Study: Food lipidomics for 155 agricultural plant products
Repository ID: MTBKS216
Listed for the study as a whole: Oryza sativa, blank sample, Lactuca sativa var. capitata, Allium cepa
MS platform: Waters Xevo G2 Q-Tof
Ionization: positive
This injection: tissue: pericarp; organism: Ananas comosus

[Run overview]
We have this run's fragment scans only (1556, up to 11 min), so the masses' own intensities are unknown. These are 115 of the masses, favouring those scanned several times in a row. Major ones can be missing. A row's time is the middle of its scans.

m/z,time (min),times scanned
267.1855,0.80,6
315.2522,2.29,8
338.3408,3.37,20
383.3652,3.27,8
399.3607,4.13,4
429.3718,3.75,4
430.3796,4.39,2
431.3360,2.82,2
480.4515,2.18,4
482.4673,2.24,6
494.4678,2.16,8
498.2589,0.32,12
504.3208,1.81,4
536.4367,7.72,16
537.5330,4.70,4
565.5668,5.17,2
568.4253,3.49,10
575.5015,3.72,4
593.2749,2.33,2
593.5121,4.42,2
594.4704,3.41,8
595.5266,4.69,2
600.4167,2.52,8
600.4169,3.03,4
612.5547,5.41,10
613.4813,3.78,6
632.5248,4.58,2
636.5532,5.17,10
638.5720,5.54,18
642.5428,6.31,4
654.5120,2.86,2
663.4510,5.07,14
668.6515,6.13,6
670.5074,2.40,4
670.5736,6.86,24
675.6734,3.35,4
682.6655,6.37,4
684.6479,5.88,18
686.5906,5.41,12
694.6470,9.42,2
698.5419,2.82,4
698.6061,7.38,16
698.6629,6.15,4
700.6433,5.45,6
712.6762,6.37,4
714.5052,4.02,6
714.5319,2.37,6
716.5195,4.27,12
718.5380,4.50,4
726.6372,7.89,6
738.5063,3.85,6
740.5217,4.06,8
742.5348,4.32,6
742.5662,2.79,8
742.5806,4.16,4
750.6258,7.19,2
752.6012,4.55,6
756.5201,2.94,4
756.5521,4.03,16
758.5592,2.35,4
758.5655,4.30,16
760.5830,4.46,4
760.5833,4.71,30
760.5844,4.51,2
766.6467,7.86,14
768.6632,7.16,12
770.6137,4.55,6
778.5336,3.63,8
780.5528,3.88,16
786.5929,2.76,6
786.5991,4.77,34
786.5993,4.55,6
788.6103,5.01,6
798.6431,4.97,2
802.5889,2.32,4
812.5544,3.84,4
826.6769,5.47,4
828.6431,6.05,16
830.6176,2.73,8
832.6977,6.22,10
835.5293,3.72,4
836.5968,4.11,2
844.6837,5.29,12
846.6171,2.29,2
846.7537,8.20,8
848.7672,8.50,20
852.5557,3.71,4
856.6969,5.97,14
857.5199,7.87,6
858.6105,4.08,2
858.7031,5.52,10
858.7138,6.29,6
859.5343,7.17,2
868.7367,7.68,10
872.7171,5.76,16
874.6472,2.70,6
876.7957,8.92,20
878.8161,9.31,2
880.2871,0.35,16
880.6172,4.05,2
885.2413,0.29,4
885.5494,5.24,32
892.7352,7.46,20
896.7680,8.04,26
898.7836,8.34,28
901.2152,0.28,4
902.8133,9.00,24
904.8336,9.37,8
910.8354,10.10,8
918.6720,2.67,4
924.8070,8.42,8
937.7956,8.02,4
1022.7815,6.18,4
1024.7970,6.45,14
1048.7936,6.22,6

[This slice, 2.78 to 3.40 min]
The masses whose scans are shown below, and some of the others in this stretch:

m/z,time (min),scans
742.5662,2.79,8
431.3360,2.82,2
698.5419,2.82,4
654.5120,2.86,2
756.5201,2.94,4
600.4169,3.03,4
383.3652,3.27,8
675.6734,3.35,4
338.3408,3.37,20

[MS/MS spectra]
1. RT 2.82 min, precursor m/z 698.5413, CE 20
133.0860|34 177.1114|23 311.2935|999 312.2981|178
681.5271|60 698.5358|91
[M+NH4]+ of C36H72O11; a weak lead is CCCCCCCCCCCCCCCCCC(=O)OCCOCCOCCOCCOCCOCCOCCOCCOCCO or something close to it. (p = 0.70). Class: Fatty Acyls.
Annotated peaks:
m/z 698.5358 precursor
m/z 311.2935 C20H39O2+

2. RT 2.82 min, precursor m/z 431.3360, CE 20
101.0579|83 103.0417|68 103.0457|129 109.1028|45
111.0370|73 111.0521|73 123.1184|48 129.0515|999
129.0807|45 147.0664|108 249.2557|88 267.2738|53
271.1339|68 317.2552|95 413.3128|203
Ion formula probably C24H47O6+. Some main peaks are unassigned, so the spectrum may be mixed.

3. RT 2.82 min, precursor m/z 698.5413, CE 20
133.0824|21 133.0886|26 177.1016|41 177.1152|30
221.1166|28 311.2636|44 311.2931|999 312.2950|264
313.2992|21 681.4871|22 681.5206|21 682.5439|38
[M+NH4]+ of C36H72O11; a weak lead is CCCCCCCCCCCCCCCCCC(=O)OCCOCCOCCOCCOCCOCCOCCOCCOCCO or something close to it. (p = 0.68). Class: Fatty Acyls.
Annotated peaks:
m/z 311.2931 C20H39O2+

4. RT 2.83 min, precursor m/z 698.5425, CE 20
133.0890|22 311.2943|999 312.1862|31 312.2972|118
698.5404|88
[M+NH4]+ of C36H72O11; a weak lead is CCCCCCCCCCCCCCCCCC(=O)OCCOCCOCCOCCOCCOCCOCCOCCOCCO or something close to it. (p = 0.68). Class: Fatty Acyls.
Annotated peaks:
m/z 698.5404 precursor
m/z 311.2943 C20H39O2+

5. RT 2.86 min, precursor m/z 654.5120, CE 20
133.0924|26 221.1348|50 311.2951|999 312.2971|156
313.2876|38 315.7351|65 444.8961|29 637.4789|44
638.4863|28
Likely CCCCCCCCCCCCCCCCCC(=O)OCCOCCOCCOCCOCCOCCOCCOCCO or a close isomer (C34H68O10, [M+NH4]+). (p = 0.71). Class: Fatty Acyls.
Annotated peaks:
m/z 311.2951 C20H39O2+

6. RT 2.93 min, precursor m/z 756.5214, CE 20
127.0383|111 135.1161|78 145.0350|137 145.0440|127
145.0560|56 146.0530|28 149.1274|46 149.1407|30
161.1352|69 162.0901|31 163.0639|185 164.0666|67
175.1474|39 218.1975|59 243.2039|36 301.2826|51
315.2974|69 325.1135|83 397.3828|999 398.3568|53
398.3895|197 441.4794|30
Likely formula C41H70O11 ([M+NH4]+, ion C41H74NO11+). (p = 0.80). Class: Steroids and steroid derivatives.
Annotated peaks:
m/z 398.3895 C29H50+•
m/z 397.3828 C29H49+
m/z 325.1135 C12H21O10+
m/z 163.0639 C9H9NO2+•
m/z 135.1161 C10H15+
m/z 127.0383 C6H7O3+

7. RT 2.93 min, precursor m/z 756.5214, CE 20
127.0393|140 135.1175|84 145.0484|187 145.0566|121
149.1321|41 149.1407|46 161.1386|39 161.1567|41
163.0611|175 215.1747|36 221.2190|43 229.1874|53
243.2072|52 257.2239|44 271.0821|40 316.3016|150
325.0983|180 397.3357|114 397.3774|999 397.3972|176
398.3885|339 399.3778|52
Likely formula C41H70O11 ([M+NH4]+, ion C41H74NO11+).

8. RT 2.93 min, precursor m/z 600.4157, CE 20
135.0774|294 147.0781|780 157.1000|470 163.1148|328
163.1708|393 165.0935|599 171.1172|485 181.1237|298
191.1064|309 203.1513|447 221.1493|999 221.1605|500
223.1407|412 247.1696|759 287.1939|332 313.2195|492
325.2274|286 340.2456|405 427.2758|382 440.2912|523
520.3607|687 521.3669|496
Small ions: 171.1172 C13H15+.

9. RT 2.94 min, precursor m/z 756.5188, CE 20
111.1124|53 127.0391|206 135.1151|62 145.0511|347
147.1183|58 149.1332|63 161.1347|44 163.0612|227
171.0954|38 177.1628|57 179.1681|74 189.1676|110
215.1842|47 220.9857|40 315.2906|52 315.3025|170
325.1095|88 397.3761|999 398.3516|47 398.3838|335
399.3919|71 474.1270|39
Ion formula probably C41H74NO11+. This scan alone may not settle the call. Some main peaks are unassigned, so the spectrum may be mixed.

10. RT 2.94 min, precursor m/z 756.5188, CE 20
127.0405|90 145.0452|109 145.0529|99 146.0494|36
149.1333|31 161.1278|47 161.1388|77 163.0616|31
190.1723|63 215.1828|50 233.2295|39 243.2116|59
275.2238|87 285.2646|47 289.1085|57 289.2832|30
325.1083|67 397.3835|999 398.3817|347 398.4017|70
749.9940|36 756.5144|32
Likely formula C41H70O11 ([M+NH4]+, ion C41H74NO11+). This scan alone may not settle the call. (p = 0.74).
Annotated peaks:
m/z 398.4017 C25H52NO2+
m/z 397.3835 C29H49+
m/z 325.1083 C19H17O5+
m/z 289.1085 C16H17O5+
m/z 243.2116 C18H27+
Possible structures for C41H70O11 [M+NH4]+ (probability):
CCC(CCC(C)C1CCC2C3CC=C4CC(OC5OC(COC6OC(CO)C(O)C(O)C6O)C(O)C(O)C5O)CCC4(C)C3CCC12C)C(C)C, p=5%
CCC(CCC(C)C1CCC2C3CC=C4CC(OC5C(O)C(CO)OC(OC6(CO)OC(CO)C(O)C6O)C5O)CCC4(C)C3CCC12C)C(C)C, p=3%
CCC(CCC(C)C1CCC2C3CC=C4CC(OC5OC(CO)C(O)C(OC6OC(CO)C(O)C(O)C6O)C5O)CCC4(C)C3CCC12C)C(C)C, p=3%
not listed, p=89%

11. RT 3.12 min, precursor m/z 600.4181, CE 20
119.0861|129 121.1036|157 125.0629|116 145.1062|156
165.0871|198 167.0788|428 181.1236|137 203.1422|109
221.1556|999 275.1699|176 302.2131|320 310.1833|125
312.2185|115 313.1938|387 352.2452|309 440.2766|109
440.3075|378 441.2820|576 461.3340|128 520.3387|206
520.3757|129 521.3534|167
Small ions: 119.0861 C9H11+.

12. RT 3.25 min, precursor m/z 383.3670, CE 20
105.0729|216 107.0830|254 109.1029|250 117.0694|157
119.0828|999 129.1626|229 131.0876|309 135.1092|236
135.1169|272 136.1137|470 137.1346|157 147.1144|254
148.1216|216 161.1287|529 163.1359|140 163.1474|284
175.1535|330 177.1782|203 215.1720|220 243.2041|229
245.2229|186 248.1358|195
Ion formula probably C28H47+. Some main peaks are unassigned, so the spectrum may be mixed.

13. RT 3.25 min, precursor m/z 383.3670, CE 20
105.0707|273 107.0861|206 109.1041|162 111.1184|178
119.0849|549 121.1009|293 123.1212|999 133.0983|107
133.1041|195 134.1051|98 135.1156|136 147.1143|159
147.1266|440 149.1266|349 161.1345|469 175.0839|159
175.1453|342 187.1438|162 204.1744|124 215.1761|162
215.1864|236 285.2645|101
Ion formula probably C28H47+. This scan alone may not settle the call. Some main peaks are unassigned, so the spectrum may be mixed.

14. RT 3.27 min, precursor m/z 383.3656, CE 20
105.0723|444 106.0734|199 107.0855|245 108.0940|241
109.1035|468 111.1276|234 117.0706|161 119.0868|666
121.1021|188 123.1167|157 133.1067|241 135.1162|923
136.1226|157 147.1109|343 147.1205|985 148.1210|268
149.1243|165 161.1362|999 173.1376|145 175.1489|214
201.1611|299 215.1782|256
Ion formula probably C28H47+. Some main peaks are unassigned, so the spectrum may be mixed.

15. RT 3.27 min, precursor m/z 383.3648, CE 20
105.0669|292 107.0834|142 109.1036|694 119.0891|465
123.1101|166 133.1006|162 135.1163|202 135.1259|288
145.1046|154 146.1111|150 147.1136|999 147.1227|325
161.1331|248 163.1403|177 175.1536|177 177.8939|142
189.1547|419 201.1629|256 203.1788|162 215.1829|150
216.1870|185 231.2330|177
Small ions: 161.1331 C12H17+, 135.1163 C10H15+, 133.1006 C10H13+.

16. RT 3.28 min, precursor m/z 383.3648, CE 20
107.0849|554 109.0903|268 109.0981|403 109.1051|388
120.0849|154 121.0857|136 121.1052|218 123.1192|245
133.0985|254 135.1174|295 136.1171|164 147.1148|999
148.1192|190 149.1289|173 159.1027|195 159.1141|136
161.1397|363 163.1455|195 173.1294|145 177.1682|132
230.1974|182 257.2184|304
Ion formula probably C28H47+. This scan alone may not settle the call. Some main peaks are unassigned, so the spectrum may be mixed.

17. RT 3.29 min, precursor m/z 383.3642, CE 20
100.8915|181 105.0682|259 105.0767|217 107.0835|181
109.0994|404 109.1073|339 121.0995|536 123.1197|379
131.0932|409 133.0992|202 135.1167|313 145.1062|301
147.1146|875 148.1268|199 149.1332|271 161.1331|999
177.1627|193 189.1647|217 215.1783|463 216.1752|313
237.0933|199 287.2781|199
Small ions: 161.1331 C12H17+, 149.1332 C11H17+, 135.1167 C10H15+.

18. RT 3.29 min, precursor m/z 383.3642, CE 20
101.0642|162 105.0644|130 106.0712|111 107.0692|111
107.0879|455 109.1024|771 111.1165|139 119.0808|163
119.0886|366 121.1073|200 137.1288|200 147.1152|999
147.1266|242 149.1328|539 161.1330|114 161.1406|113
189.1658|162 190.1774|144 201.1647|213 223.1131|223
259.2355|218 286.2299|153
Ion formula probably C28H47+. Some main peaks are unassigned, so the spectrum may be mixed.

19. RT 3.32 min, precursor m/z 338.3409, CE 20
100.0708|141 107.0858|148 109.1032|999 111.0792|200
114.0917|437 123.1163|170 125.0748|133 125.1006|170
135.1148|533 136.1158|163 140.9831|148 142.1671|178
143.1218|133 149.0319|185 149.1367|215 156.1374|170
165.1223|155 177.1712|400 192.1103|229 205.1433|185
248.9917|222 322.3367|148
Ion formula probably C22H44NO+. Some main peaks are unassigned, so the spectrum may be mixed.

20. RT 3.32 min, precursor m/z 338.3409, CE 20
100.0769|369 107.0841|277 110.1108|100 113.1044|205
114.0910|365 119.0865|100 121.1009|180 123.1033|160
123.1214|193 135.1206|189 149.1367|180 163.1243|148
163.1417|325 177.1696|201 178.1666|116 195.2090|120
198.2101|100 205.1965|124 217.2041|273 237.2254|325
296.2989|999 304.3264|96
Ion formula probably C22H44NO+. Some main peaks are unassigned, so the spectrum may be mixed.

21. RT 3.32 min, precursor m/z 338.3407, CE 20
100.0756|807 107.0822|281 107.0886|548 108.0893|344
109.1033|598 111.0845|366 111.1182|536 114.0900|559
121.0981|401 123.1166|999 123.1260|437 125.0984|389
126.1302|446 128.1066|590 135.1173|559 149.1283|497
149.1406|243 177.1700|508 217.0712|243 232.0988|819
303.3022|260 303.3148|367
Composition C22H44NO+; not identified further. Some main peaks are unassigned, so the spectrum may be mixed.

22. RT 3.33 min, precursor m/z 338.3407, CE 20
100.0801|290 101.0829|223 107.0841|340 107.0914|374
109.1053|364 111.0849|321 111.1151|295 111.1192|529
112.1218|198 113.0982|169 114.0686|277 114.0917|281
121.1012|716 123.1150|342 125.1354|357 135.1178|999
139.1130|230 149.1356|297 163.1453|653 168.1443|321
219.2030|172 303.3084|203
Composition C22H44NO+; not identified further. Some main peaks are unassigned, so the spectrum may be mixed.

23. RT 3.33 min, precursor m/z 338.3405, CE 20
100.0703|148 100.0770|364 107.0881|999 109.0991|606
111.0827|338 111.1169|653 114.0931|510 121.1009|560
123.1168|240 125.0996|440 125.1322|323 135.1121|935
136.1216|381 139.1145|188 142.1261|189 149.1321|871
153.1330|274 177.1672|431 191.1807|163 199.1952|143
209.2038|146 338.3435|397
Composition C22H44NO+; not identified further. Some main peaks are unassigned, so the spectrum may be mixed.

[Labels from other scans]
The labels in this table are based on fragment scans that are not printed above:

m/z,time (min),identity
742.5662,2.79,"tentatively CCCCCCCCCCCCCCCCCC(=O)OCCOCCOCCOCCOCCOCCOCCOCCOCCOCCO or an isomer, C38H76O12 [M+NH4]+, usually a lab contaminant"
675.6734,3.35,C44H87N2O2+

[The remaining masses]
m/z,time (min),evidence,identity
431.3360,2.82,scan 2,tentatively C24H47O6+ (the spectrum may be mixed)
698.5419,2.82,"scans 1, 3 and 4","tentatively CCCCCCCCCCCCCCCCCC(=O)OCCOCCOCCOCCOCCOCCOCCOCCOCCO or an isomer, C36H72O11 [M+NH4]+, usually a lab contaminant"
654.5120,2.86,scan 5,"likely CCCCCCCCCCCCCCCCCC(=O)OCCOCCOCCOCCOCCOCCOCCOCCO or an isomer, C34H68O10 [M+NH4]+, usually a lab contaminant"
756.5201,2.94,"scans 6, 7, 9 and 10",probably C41H70O11 [M+NH4]+
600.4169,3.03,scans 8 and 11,unknown
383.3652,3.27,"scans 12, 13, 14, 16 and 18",tentatively C28H47+ (the spectrum may be mixed)
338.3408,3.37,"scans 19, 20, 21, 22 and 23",tentatively C22H44NO+ (the spectrum may be mixed)